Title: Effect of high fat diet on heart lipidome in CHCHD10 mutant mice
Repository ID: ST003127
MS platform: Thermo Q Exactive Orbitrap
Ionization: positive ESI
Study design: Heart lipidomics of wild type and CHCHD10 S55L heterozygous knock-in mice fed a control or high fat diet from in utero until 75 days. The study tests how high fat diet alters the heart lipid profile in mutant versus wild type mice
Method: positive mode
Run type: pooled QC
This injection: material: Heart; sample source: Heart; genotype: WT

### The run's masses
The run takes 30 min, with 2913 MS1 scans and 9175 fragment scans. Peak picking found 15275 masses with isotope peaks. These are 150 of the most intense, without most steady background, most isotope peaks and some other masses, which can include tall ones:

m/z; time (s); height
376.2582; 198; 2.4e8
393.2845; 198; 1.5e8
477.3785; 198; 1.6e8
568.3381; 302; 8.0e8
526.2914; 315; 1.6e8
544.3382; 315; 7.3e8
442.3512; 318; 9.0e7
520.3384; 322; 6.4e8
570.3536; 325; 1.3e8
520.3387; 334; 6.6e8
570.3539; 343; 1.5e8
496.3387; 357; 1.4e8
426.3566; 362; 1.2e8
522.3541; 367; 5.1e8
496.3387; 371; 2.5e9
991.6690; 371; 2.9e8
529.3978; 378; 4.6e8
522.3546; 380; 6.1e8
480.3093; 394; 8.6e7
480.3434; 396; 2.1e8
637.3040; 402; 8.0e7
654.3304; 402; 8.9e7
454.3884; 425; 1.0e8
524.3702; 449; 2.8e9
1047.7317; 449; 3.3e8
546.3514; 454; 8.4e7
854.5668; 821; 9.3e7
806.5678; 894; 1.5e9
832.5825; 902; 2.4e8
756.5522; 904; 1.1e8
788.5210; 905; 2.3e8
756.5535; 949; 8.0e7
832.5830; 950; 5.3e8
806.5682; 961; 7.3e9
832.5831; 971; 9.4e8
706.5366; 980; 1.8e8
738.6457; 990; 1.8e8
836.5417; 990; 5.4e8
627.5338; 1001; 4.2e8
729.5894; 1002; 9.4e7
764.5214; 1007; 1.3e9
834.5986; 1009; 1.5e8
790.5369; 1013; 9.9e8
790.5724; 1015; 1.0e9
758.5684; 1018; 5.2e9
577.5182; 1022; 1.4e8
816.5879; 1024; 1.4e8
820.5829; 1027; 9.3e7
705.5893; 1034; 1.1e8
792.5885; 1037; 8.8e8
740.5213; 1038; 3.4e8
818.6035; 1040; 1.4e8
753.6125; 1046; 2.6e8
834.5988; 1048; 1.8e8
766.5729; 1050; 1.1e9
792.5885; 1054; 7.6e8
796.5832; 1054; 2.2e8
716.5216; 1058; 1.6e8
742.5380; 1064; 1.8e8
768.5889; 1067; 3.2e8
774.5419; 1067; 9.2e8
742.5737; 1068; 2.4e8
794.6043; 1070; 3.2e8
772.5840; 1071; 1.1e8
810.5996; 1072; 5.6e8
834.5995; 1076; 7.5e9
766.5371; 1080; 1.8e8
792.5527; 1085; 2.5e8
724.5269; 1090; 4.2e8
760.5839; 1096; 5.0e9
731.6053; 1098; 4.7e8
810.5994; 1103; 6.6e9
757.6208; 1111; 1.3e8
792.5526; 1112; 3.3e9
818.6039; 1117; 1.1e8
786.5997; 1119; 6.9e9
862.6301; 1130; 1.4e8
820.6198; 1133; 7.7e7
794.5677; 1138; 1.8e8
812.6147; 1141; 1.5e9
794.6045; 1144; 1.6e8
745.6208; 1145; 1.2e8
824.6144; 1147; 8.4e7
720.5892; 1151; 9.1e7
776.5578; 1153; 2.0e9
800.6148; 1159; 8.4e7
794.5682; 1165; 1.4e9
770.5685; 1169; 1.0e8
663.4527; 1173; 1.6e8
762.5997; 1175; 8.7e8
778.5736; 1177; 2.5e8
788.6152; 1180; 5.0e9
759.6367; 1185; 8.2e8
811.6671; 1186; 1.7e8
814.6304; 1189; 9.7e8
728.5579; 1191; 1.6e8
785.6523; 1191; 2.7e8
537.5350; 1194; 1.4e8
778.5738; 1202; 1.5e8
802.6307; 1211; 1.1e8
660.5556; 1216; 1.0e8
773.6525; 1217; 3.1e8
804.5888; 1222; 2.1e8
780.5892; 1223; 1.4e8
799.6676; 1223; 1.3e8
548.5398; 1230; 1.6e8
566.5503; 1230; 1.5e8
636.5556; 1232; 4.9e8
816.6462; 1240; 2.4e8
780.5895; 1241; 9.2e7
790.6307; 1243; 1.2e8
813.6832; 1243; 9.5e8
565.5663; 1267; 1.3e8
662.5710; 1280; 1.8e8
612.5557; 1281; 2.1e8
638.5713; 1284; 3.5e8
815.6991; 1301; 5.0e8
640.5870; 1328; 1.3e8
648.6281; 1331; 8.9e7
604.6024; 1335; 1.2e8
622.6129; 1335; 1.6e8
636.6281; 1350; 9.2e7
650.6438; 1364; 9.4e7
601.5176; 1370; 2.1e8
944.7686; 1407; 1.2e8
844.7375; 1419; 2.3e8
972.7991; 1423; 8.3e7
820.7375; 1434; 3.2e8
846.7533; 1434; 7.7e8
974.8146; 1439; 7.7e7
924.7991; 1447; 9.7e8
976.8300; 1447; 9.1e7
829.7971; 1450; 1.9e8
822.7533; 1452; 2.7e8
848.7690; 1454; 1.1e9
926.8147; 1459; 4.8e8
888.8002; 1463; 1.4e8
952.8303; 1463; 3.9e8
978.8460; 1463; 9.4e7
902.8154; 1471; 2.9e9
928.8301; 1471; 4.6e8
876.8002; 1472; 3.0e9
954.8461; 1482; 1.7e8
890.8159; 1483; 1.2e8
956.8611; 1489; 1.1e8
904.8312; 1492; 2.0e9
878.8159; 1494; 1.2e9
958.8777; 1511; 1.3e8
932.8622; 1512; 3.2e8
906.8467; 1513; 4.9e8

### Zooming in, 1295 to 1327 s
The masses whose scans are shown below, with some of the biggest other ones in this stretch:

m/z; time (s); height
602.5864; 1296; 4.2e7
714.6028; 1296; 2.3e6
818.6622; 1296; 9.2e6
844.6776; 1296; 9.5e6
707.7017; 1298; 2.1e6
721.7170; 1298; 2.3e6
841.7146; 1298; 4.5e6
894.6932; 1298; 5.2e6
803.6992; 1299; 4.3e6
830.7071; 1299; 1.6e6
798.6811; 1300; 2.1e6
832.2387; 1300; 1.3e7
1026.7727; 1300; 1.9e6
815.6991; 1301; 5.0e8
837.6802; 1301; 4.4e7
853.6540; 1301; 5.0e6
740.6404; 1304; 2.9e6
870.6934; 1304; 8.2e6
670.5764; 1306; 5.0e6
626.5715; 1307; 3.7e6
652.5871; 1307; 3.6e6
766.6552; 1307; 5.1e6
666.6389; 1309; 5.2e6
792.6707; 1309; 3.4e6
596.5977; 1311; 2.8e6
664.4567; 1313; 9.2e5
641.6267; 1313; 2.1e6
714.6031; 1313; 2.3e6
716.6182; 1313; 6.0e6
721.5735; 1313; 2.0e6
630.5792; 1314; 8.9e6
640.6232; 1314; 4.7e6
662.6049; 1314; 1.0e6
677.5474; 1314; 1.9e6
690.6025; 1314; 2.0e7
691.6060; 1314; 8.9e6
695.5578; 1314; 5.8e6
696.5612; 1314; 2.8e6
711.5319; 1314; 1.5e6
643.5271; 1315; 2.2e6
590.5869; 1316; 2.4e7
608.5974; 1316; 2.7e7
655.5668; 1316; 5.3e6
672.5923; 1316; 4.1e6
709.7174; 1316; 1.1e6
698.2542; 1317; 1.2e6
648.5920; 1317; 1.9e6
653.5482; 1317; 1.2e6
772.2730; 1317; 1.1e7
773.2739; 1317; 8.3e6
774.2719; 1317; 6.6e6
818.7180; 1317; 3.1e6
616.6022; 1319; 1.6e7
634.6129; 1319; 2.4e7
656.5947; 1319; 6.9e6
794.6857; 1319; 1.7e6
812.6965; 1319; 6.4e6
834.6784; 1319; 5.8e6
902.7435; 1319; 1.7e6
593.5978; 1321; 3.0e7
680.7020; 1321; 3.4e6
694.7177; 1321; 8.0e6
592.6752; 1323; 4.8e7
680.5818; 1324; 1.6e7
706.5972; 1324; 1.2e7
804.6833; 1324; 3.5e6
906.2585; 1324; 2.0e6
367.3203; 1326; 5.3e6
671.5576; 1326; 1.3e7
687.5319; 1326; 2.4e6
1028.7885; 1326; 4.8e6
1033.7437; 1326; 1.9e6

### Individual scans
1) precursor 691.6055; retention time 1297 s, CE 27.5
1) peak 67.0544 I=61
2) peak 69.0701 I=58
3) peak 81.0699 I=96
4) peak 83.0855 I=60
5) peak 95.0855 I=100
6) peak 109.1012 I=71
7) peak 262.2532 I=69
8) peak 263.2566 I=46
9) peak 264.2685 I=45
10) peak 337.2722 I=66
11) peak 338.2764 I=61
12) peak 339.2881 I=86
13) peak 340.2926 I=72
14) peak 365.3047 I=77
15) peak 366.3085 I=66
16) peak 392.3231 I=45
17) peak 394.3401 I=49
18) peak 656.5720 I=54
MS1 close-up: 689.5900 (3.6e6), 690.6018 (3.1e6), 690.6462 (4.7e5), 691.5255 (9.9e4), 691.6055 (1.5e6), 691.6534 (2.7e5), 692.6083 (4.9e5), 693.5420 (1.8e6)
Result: Best ion formula, uncertain: C43H80NO5+. What was isolated is the M+1 isotope of that ion. Confidence 0.88.

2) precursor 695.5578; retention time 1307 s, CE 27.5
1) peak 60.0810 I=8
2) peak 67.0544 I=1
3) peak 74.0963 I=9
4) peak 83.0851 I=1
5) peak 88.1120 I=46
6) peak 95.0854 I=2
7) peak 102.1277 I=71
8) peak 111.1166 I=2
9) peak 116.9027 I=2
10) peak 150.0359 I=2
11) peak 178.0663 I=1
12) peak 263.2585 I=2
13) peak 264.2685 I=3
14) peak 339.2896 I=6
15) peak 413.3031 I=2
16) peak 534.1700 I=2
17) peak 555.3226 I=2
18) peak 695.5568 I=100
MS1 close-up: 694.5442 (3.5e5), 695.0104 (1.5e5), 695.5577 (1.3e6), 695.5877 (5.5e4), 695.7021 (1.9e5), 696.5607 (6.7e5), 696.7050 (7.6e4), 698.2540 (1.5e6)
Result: Ion formula C43H76NaO5+; adduct and structure open. This ion alone may not settle the call. Much of the strong signal is not assigned to this ion.

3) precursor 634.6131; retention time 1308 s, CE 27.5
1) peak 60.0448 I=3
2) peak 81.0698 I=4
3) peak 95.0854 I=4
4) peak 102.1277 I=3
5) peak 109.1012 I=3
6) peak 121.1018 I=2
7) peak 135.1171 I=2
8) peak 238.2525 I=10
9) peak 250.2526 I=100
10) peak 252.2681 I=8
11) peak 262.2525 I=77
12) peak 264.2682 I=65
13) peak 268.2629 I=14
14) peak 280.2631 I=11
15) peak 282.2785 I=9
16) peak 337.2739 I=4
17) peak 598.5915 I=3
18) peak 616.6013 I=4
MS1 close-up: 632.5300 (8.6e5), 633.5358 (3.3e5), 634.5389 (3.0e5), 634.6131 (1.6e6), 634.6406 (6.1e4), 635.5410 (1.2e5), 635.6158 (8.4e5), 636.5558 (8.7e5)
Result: Lipid: Cer 41:2;O2 (C41H79NO3, [M+H]+).
Fragment ions: 238.2525 = C16H32N+; 250.2526 = C17H32N+; 252.2681 = C17H34N+; 262.2525 = C18H32N+; 264.2682 = C18H34N+; 268.2629 = C17H34NO+; 280.2631 = C18H34NO+; 282.2785 = C18H36NO+; 337.2739 = C21H37O3+

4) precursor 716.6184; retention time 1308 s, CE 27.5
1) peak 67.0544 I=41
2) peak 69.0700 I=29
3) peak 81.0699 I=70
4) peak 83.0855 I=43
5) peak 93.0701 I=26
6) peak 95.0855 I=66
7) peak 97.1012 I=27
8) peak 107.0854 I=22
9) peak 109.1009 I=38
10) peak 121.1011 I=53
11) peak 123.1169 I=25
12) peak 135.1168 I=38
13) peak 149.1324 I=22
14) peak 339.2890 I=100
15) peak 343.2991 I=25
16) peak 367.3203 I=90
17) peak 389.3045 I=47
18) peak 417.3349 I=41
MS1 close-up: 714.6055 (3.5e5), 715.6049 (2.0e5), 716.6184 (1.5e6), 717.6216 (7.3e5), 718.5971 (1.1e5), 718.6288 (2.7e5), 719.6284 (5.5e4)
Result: Ion C45H82NO5+, likely [M+NH4]+ of C45H78O5; structure open. Confidence 0.97.
Fragment ions: 67.0544 = C5H7+; 69.0700 = C5H9+; 81.0699 = C6H9+; 83.0855 = C6H11+; 93.0701 = C7H9+; 95.0855 = C7H11+; 97.1012 = C7H13+; 107.0854 = C8H11+; 109.1009 = C8H13+; 121.1011 = C9H13+; 123.1169 = C9H15+; 135.1168 = C10H15+; 149.1324 = C11H17+; 339.2890 = C21H39O3+; 343.2991 = C24H39O+; 367.3203 = C23H43O3+; 389.3045 = C25H41O3+; 417.3349 = C27H45O3+

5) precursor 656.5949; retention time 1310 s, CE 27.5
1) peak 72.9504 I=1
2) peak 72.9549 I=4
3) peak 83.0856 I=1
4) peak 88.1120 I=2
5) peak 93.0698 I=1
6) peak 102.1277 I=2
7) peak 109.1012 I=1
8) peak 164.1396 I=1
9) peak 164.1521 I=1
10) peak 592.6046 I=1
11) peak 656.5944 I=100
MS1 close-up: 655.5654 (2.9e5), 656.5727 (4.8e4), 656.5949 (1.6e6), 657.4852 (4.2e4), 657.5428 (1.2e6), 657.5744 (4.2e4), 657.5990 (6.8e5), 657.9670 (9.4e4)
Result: Comes out with scan 3, and together they fit one molecule, C41H79NO3, as [M+H]+ there and [M+Na]+ here. The ion is then C41H79NNaO3+.

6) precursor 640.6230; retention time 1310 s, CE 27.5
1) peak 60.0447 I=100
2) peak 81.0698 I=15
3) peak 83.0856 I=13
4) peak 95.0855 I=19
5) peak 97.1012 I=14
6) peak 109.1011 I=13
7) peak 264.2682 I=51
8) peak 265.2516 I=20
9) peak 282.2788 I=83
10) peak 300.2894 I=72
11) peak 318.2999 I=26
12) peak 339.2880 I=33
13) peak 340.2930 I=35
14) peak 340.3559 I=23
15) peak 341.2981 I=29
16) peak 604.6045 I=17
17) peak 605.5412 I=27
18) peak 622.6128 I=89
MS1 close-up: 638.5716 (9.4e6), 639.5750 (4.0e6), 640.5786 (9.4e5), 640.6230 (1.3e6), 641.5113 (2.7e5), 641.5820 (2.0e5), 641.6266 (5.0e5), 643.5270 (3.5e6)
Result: A weak lead: Cer 40:0;O3, C40H81NO4, [M+H]+. Confidence 0.60.
Fragment ions: 60.0447 = C2H6NO+; 81.0698 = C6H9+; 83.0856 = C6H11+; 95.0855 = C7H11+; 97.1012 = C7H13+; 109.1011 = C8H13+; 264.2682 = C18H34N+; 265.2516 = C18H33O+; 282.2788 = C18H36NO+; 300.2894 = C18H38NO2+; 318.2999 = C18H40NO3+; 339.2880 = C21H39O3+; 340.3559 = C22H46NO+; 604.6045 = C40H78NO2+ (loss of 2 H2O); 622.6128 = C40H80NO3+ (loss of H2O)

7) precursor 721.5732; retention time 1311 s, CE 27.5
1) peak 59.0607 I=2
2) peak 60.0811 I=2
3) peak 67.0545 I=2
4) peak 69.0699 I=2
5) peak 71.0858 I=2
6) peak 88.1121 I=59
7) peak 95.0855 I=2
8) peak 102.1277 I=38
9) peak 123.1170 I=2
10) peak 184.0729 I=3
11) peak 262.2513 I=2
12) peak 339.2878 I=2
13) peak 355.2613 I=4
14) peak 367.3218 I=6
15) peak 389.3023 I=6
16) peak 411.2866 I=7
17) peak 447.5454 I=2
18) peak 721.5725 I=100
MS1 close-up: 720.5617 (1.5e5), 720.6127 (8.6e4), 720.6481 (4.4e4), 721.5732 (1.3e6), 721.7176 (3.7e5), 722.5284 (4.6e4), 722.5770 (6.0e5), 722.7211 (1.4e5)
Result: Comes out with scan 4, and together they fit one molecule, C45H78O5, as [M+NH4]+ there and [M+Na]+ here. The ion is then C45H78NaO5+.

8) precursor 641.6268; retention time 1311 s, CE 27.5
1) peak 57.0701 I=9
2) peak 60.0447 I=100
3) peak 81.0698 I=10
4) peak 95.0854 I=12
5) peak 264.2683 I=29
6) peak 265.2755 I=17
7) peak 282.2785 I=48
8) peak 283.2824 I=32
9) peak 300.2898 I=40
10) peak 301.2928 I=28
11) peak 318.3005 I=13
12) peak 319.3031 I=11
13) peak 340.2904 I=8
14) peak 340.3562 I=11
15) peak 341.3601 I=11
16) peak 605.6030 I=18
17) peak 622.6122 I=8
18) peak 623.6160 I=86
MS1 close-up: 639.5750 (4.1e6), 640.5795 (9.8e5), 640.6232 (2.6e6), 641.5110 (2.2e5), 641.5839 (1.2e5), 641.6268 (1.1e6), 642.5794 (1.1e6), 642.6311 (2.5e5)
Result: A weak lead: Cer 40:0;O3, C40H81NO4, [M+H]+. What was isolated is the M+1 isotope of that ion. Confidence 0.59.

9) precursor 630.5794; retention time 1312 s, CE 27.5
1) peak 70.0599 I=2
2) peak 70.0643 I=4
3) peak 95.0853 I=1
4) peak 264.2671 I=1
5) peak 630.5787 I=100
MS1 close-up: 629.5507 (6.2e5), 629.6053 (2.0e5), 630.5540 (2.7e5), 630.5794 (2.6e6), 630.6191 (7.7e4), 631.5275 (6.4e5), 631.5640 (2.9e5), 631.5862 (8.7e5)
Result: A weak lead: Cer 39:1;O2, C39H77NO3, [M+Na]+. This ion alone may not settle the call. Confidence 0.53.
Fragment ions: 70.0643 = C4H8N+; 95.0853 = C7H11+; 264.2671 = C16H35NNa+; 630.5787 = C39H77NNaO3+ precursor

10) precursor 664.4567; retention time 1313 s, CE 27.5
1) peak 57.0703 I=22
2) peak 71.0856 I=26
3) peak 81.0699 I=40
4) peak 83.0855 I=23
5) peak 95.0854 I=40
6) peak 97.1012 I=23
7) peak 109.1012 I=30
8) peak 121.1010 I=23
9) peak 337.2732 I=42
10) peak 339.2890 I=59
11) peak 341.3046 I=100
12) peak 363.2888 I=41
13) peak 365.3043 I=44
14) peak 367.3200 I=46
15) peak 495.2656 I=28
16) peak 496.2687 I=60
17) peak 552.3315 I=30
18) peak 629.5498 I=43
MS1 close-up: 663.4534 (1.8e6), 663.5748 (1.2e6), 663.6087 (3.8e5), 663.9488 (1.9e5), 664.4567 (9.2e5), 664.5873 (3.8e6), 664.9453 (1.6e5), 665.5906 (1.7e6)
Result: Ion formula C42H64O4P+; adduct and structure open. What was isolated is the M+1 isotope of that ion. The spectrum may be mixed.

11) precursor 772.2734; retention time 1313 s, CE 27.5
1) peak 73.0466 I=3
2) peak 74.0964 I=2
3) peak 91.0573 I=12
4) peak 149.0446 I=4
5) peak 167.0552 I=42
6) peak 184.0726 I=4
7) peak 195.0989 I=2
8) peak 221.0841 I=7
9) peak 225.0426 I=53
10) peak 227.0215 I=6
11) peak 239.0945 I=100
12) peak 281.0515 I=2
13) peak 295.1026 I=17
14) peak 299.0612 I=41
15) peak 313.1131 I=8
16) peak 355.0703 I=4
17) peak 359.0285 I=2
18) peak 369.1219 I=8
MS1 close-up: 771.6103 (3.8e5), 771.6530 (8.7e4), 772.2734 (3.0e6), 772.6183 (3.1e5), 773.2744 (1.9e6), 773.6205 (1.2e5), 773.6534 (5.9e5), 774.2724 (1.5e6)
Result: Reads as siloxane background ion. Confidence 0.95.

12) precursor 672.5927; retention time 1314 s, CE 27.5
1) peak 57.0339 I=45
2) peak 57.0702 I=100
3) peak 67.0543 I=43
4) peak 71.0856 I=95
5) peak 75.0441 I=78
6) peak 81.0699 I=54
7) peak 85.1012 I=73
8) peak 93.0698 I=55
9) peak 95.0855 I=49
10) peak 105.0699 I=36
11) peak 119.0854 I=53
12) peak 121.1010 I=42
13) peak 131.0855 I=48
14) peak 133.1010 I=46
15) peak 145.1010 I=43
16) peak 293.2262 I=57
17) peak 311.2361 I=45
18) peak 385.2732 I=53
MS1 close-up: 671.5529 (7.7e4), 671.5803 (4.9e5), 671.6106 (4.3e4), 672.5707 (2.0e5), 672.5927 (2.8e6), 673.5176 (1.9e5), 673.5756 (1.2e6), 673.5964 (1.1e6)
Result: Best ion formula, uncertain: C43H78NO4+. This ion alone may not settle the call. Confidence 0.89.
Fragment ions: 57.0339 = C3H5O+; 57.0702 = C4H9+; 67.0543 = C5H7+; 71.0856 = C5H11+; 75.0441 = C3H7O2+; 81.0699 = C6H9+; 85.1012 = C6H13+; 93.0698 = C7H9+; 95.0855 = C7H11+; 105.0699 = C8H9+; 119.0854 = C9H11+; 121.1010 = C9H13+; 131.0855 = C10H11+; 133.1010 = C10H13+; 145.1010 = C11H13+; 293.2262 = C22H29+; 311.2361 = C22H31O+

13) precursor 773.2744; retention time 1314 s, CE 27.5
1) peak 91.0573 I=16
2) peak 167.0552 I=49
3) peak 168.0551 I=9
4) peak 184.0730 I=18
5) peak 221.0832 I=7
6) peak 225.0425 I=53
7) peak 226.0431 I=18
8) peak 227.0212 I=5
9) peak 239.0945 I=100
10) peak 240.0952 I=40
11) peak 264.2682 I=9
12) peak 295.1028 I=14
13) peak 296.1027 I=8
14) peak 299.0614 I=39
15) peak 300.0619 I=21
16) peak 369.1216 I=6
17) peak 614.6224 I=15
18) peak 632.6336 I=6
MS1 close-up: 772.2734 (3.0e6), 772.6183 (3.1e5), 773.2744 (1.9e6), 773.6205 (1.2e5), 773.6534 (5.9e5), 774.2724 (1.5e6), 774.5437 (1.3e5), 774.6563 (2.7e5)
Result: Reads as siloxane background ion. Confidence 0.95.

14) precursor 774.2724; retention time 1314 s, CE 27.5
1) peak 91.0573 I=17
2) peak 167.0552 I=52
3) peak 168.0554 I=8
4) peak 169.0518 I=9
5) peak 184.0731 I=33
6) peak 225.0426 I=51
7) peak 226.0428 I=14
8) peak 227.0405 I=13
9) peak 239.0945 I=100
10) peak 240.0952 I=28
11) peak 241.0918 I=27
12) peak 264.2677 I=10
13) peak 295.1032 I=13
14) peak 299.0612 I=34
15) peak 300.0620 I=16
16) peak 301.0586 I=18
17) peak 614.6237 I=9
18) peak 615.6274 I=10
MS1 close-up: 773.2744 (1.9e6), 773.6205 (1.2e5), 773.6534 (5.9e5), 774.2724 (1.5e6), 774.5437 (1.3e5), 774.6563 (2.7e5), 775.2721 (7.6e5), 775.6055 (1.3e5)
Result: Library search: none. Formula: undetermined. By mass alone: 168.0554 C10H6N3+.

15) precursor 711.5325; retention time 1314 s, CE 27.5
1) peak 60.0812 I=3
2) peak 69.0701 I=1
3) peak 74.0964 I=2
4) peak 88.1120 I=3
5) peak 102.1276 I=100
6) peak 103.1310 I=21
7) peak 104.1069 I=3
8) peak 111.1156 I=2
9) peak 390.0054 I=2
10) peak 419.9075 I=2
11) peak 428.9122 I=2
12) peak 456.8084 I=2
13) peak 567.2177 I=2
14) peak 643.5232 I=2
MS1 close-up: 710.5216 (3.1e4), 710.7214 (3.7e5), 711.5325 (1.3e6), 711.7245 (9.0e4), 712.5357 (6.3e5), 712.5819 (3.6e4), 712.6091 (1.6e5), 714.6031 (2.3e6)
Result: Elutes with scan 2, and the two masses fit one molecule, C43H76O5, as [M+Na]+ there and [M+K]+ here. That would make the ion C43H76KO5+.

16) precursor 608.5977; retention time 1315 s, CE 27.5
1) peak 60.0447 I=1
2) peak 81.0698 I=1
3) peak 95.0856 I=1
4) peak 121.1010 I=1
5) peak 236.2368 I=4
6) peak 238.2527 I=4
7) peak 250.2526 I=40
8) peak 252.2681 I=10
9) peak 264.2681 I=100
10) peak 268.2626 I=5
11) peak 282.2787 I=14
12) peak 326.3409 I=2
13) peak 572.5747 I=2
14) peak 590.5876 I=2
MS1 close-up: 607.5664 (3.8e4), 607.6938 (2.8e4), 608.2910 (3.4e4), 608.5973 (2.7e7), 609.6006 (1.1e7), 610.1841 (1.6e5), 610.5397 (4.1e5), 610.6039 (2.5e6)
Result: Comes out with scan 9, and the two masses fit one molecule, C39H77NO3, as [M+Na]+ there and [M+H]+ here. [M+H]+ of Cer 39:1;O2, C39H77NO3 (rule-based lipid annotation). Only the total of carbons and double bonds is known.
Fragment ions: 238.2527 = C16H32N+; 250.2526 = C17H32N+; 252.2681 = C17H34N+; 264.2681 = C18H34N+; 268.2626 = C17H34NO+; 282.2787 = C18H36NO+

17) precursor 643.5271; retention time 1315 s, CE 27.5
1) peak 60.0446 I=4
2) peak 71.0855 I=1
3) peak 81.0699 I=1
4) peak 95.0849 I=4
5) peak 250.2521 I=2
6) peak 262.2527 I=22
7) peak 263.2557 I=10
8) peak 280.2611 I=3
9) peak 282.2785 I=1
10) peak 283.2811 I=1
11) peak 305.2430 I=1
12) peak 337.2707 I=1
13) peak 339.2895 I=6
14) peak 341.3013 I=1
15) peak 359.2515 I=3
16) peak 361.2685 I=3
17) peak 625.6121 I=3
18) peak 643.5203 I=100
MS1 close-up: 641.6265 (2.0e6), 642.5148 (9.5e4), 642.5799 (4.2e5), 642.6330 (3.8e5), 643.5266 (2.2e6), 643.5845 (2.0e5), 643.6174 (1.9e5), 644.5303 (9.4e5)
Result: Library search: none. Formula: undetermined. By mass alone: 95.0849 C7H11+, 81.0699 C6H9+, 71.0855 C5H11+, 60.0446 C2H6NO+.

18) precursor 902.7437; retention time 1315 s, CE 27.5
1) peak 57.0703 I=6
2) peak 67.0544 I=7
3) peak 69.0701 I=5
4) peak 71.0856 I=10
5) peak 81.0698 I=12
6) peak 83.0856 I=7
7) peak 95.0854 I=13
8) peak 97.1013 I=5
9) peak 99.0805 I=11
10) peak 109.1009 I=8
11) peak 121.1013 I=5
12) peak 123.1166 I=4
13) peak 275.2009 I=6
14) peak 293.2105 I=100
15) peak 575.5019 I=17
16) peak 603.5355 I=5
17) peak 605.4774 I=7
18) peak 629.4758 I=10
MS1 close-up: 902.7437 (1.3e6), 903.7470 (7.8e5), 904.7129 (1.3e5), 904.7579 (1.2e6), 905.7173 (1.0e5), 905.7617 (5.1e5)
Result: Best ion formula, uncertain: C55H100NO8+.
Fragment ions: 57.0703 = C4H9+; 67.0544 = C5H7+; 69.0701 = C5H9+; 71.0856 = C5H11+; 81.0698 = C6H9+; 83.0856 = C6H11+; 95.0854 = C7H11+; 97.1013 = C7H13+; 99.0805 = C6H11O+; 109.1009 = C8H13+; 121.1013 = C9H13+; 123.1166 = C9H15+; 275.2009 = C18H27O2+; 293.2105 = C18H29O3+; 575.5019 = C37H67O4+; 603.5355 = C39H71O4+; 605.4774 = C37H65O6+; 629.4758 = C39H65O6+

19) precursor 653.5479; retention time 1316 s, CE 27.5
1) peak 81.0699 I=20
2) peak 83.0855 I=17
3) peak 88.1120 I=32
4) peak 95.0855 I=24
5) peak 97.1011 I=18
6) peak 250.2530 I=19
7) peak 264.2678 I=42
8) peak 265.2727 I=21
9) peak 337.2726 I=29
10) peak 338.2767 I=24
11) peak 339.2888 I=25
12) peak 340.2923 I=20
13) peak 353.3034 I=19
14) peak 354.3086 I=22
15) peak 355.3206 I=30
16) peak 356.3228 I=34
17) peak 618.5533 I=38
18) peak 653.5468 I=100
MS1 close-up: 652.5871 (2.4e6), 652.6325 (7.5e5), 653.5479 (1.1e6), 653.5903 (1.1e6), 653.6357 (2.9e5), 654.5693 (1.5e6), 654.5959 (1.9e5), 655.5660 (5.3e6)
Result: Best ion formula, uncertain: C41H74NaO4+. This ion alone may not settle the call. Confidence 0.52. The spectrum may be mixed.
Fragment ions: 81.0699 = C6H9+; 83.0855 = C6H11+; 95.0855 = C7H11+; 97.1011 = C7H13+; 337.2726 = C21H37O3+; 339.2888 = C21H39O3+; 355.3206 = C22H43O3+; 653.5468 = C41H74NaO4+ precursor

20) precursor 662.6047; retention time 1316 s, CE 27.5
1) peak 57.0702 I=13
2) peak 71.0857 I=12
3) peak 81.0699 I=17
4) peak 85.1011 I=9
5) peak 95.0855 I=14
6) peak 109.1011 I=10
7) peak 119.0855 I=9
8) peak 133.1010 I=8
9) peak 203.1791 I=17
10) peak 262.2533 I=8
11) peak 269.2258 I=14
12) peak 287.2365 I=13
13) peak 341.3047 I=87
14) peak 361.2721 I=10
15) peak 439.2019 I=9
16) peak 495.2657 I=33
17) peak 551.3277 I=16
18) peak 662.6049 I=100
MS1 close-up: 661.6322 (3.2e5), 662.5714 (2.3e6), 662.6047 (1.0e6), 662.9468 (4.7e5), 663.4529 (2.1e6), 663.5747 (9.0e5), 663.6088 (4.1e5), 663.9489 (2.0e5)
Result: Comes out with scan 6, and the two masses fit one molecule, C40H81NO4, as [M+H]+ there and [M+Na]+ here. A weak lead: Cer 40:0;O3, C40H81NO4, [M+Na]+. This ion alone may not settle the call. Confidence 0.57. The spectrum may be mixed.
Fragment ions: 57.0702 = C4H9+; 71.0857 = C5H11+; 81.0699 = C6H9+; 85.1011 = C6H13+; 95.0855 = C7H11+; 109.1011 = C8H13+; 119.0855 = C9H11+; 133.1010 = C10H13+; 203.1791 = C15H23+; 262.2533 = C18H32N+; 269.2258 = C20H29+; 287.2365 = C20H31O+; 341.3047 = C21H41O3+; 662.6049 = C40H81NNaO4+ precursor

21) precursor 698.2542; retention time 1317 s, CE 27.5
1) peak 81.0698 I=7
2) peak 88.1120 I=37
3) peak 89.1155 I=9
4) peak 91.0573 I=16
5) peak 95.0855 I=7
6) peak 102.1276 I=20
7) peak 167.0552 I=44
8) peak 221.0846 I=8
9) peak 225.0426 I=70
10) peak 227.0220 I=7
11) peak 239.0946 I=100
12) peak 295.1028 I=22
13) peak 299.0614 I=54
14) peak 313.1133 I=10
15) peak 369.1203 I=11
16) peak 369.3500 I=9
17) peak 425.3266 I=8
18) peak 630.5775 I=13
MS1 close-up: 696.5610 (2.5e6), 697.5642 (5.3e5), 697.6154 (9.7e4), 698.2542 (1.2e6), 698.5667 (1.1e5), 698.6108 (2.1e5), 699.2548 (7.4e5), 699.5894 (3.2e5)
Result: Reads as siloxane background ion. Confidence 0.95.

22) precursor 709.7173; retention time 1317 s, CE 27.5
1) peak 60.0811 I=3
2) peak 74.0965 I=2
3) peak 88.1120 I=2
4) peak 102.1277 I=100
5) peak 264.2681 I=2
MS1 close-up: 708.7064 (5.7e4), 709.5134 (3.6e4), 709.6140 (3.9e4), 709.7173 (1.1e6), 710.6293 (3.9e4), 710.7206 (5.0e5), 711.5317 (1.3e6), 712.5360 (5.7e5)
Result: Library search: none. Tentative formulas, best first: C45H93N2O3+ 0.90. If right, neutral C45H92N2O3, [M+H]+. By mass alone: 102.1277 C6H16N+.

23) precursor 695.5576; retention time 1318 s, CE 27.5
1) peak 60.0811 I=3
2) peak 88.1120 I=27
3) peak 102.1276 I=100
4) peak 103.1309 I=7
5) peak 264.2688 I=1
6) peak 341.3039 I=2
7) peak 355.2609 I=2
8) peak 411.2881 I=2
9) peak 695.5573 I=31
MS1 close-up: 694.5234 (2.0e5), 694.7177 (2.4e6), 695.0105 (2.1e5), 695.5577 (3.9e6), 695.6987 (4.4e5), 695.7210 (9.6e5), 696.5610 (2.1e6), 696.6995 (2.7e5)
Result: Ion formula C43H76NaO5+; adduct and structure open. This ion alone may not settle the call. Much of the strong signal is not assigned to this ion.

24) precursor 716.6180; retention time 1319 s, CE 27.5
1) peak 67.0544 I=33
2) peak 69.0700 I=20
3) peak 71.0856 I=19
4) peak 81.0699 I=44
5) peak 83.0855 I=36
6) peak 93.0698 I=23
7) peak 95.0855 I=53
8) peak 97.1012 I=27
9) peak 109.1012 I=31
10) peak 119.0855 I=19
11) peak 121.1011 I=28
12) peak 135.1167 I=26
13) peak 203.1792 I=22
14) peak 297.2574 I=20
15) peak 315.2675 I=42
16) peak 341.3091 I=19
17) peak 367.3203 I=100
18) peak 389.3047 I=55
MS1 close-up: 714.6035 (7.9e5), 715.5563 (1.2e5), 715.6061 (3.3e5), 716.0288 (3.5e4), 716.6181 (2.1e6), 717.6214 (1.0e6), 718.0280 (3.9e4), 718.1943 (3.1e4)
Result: diacylglycerol; DG 20:1_22:4; C45H78O5; [M+NH4]+. Double-bond positions are not determined.
Fragment ions: 67.0544 = C5H7+; 69.0700 = C5H9+; 71.0856 = C5H11+; 81.0699 = C6H9+; 83.0855 = C6H11+; 93.0698 = C7H9+; 95.0855 = C7H11+; 97.1012 = C7H13+; 109.1012 = C8H13+; 119.0855 = C9H11+; 121.1011 = C9H13+; 135.1167 = C10H15+; 203.1792 = C15H23+; 297.2574 = C22H33+; 315.2675 = C22H35O+; 367.3203 = C23H43O3+; 389.3047 = C25H41O3+

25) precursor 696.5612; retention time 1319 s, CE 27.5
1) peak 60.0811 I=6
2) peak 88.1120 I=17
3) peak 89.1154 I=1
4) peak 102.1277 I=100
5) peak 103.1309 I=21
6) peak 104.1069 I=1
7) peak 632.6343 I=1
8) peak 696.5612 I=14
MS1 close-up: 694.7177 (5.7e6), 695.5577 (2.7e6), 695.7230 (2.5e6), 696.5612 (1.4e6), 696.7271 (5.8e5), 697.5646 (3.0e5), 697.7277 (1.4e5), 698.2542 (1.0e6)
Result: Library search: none. Tentative formulas, best first: C37H78NO10+ 0.76. By mass alone: 102.1277 C6H16N+, 88.1120 C5H14N+, 60.0811 C3H10N+.

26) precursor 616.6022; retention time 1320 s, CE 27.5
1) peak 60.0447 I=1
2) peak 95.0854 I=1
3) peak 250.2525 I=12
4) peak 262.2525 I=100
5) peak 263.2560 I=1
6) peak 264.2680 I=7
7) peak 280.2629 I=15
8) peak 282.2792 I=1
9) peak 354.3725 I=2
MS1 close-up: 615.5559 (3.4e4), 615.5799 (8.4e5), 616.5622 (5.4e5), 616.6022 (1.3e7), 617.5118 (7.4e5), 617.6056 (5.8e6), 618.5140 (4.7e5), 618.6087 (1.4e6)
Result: This mass peaks at the same time as that of scan 3, and the two masses fit one molecule, C41H79NO3, as [M+H]+ there and [M+H-H2O]+ here. That would make the ion C41H78NO2+.
Fragment ions: 250.2525 = C17H32N+; 262.2525 = C18H32N+; 264.2680 = C18H34N+; 280.2629 = C18H34NO+

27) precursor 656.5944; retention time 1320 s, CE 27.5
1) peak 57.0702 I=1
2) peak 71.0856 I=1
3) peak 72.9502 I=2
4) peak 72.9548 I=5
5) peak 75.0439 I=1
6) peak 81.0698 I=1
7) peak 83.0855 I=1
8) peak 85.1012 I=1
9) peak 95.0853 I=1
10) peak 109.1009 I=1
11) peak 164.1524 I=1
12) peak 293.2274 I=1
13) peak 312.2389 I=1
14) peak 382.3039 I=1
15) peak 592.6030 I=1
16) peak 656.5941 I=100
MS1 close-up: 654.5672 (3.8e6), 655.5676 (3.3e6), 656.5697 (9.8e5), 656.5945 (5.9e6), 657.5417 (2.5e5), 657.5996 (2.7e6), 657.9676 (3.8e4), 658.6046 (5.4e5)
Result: This mass peaks at the same time as that of scan 3, and together they fit one molecule, C41H79NO3, as [M+H]+ there and [M+Na]+ here. So this ion is probably C41H79NNaO3+.

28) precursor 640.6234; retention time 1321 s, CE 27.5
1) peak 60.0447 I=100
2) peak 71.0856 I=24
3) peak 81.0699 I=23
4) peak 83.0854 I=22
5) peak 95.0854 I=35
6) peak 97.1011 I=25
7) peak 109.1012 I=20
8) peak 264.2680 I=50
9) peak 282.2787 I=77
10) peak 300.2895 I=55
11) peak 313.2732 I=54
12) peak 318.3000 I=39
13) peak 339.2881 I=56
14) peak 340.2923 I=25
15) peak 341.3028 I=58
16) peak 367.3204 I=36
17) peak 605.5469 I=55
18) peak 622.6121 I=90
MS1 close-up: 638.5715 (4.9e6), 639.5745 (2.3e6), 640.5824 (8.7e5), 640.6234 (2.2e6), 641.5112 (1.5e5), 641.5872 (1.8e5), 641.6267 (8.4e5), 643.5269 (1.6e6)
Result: Ion C40H82NO4+, likely [M+H]+ of C40H81NO4; structure open. Confidence 0.93. Class: Sphingolipids.
Fragment ions: 60.0447 = C2H6NO+; 71.0856 = C5H11+; 81.0699 = C6H9+; 83.0854 = C6H11+; 95.0854 = C7H11+; 97.1011 = C7H13+; 109.1012 = C8H13+; 264.2680 = C18H34N+; 282.2787 = C18H36NO+; 300.2895 = C18H38NO2+; 313.2732 = C19H37O3+; 318.3000 = C18H40NO3+; 339.2881 = C21H39O3+; 622.6121 = C40H80NO3+ (loss of H2O)

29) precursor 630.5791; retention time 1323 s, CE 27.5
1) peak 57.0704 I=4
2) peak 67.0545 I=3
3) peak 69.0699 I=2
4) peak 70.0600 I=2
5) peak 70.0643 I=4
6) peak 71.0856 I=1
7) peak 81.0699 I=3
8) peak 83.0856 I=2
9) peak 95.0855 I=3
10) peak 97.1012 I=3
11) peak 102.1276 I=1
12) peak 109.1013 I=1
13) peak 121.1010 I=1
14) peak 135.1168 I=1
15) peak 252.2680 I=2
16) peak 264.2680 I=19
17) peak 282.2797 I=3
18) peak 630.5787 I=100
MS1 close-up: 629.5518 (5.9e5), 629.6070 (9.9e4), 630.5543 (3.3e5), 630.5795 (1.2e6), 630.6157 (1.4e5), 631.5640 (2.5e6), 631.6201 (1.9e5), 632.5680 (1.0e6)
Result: Comes out with scan 16, and the two masses fit one molecule, C39H77NO3, as [M+H]+ there and [M+Na]+ here. A weak lead: Cer 39:1;O2, C39H77NO3, [M+Na]+. This ion alone may not settle the call. Confidence 0.53.
Fragment ions: 57.0704 = C4H9+; 67.0545 = C5H7+; 69.0699 = C5H9+; 70.0643 = C4H8N+; 71.0856 = C5H11+; 81.0699 = C6H9+; 83.0856 = C6H11+; 95.0855 = C7H11+; 97.1012 = C7H13+; 102.1276 = C6H16N+; 109.1013 = C8H13+; 121.1010 = C9H13+; 135.1168 = C10H15+; 252.2680 = C17H34N+; 264.2680 = C18H34N+; 282.2797 = C18H36NO+; 630.5787 = C39H77NNaO3+ precursor

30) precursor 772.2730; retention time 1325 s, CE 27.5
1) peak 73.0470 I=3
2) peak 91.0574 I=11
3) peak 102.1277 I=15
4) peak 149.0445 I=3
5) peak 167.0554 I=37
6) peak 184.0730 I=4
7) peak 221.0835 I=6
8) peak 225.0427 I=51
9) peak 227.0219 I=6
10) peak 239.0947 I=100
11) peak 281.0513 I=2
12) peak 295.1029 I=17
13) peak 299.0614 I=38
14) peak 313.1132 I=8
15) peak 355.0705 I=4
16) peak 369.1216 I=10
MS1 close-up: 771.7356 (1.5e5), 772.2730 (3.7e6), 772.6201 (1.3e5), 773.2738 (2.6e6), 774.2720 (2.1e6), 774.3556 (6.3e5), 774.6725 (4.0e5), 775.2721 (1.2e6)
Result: Reads as siloxane background ion. Confidence 0.95.

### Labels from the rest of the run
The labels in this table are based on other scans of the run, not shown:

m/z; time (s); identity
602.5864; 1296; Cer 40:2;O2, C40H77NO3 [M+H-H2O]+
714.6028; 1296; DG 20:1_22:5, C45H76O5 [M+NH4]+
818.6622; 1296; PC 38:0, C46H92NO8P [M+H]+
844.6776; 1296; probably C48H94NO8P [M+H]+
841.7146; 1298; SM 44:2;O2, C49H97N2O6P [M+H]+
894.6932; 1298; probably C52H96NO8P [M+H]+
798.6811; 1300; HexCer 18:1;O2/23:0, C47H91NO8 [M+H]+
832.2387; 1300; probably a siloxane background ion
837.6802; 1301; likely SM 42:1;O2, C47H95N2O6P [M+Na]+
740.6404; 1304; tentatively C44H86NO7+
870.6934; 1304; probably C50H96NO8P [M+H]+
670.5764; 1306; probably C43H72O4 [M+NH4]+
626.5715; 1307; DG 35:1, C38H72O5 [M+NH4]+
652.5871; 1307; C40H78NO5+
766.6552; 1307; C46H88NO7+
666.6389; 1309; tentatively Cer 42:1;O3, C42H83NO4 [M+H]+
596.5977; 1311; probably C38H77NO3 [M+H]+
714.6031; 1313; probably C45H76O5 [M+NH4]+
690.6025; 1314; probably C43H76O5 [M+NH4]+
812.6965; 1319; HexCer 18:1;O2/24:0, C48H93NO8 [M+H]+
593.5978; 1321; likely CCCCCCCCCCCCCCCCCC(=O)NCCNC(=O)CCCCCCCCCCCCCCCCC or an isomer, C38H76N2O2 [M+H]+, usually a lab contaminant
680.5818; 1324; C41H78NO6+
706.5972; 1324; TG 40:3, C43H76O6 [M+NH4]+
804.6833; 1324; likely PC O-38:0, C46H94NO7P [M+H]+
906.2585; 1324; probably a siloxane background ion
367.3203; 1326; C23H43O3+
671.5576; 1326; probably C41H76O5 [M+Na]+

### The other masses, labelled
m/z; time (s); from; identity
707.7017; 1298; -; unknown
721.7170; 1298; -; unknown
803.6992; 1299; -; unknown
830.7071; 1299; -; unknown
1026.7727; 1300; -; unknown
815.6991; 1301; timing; probably [M+H]+ of the molecule that gives 837.6802 (likely SM 42:1;O2)
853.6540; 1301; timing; probably [M+K]+ of the molecule that gives 837.6802 (likely SM 42:1;O2)
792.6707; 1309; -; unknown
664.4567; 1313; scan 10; perhaps an isotope peak of C42H64O4P+
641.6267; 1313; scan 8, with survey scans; probably an isotope peak of 640.6232
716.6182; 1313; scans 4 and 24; DG 20:1_22:4, C45H78O5 [M+NH4]+
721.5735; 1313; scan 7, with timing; probably [M+Na]+ of the molecule that gives 716.6182 (DG 20:1_22:4)
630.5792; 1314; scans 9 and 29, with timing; probably [M+Na]+ of the molecule that gives 608.5974 (Cer 39:1;O2)
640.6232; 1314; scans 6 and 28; tentatively Cer 40:0;O3, C40H81NO4 [M+H]+
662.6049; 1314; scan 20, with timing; probably [M+Na]+ of the molecule that gives 640.6232 (tentatively Cer 40:0;O3)
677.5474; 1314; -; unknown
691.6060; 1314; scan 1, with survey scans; probably an isotope peak of 690.6025
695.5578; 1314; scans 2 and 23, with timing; probably [M+Na]+ of the molecule that gives 690.6025 (C43H76O5)
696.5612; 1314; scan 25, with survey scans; probably an isotope peak of 695.5578
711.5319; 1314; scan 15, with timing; probably [M+K]+ of the molecule that gives 690.6025 (C43H76O5)
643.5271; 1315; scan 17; unknown
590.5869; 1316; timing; probably [M+H-H2O]+ of the molecule that gives 608.5974 (Cer 39:1;O2)
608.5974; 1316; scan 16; Cer 39:1;O2, C39H77NO3 [M+H]+
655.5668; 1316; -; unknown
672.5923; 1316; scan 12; tentatively C43H78NO4+
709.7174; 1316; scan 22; unknown
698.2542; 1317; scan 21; probably a siloxane background ion
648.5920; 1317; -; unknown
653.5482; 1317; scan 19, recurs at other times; tentatively C41H74NaO4+ (the spectrum may be mixed) (perhaps background, or a peak's tail)
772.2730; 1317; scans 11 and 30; probably a siloxane background ion
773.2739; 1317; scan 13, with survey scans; probably an isotope peak of 772.2730
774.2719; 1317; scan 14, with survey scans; probably an isotope peak of 772.2730
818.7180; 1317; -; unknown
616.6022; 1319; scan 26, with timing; probably [M+H-H2O]+ of the molecule that gives 634.6129 (Cer 41:2;O2)
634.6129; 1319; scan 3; Cer 41:2;O2, C41H79NO3 [M+H]+
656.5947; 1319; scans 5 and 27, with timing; probably [M+Na]+ of the molecule that gives 634.6129 (Cer 41:2;O2)
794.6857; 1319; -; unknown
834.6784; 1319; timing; probably [M+Na]+ of the molecule that gives 812.6965 (HexCer 18:1;O2/24:0)
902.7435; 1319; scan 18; tentatively C55H100NO8+
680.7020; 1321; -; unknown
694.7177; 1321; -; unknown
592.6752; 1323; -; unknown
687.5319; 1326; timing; probably [M+K]+ of the molecule that gives 671.5576 (C41H76O5)
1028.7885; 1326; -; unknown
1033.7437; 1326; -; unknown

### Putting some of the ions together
- At 1301 s, 3 masses probably come from one molecule, likely SM 42:1;O2 (C47H95N2O6P): 837.6802 [M+Na]+, 815.6991 [M+H]+ and 853.6540 [M+K]+.
- At 1313 s, 2 masses probably come from one molecule, DG 20:1_22:4 (C45H78O5): 716.6182 [M+NH4]+ and 721.5735 [M+Na]+.
- At 1314 s, 2 masses probably come from one molecule, tentatively Cer 40:0;O3 (C40H81NO4): 640.6232 [M+H]+ and 662.6049 [M+Na]+.
- At 1314 s, 3 masses probably come from one molecule, C43H76O5: 690.6025 [M+NH4]+, 695.5578 [M+Na]+ and 711.5319 [M+K]+.
- At 1316 s, 3 masses probably come from one molecule, Cer 39:1;O2 (C39H77NO3): 608.5974 [M+H]+, 630.5792 [M+Na]+ and 590.5869 [M+H-H2O]+.
- At 1319 s, 3 masses probably come from one molecule, Cer 41:2;O2 (C41H79NO3): 634.6129 [M+H]+, 656.5947 [M+Na]+ and 616.6022 [M+H-H2O]+.
- At 1319 s, 2 masses probably come from one molecule, HexCer 18:1;O2/24:0 (C48H93NO8): 812.6965 [M+H]+ and 834.6784 [M+Na]+.
- At 1326 s, 2 masses probably come from one molecule, C41H76O5: 671.5576 [M+Na]+ and 687.5319 [M+K]+.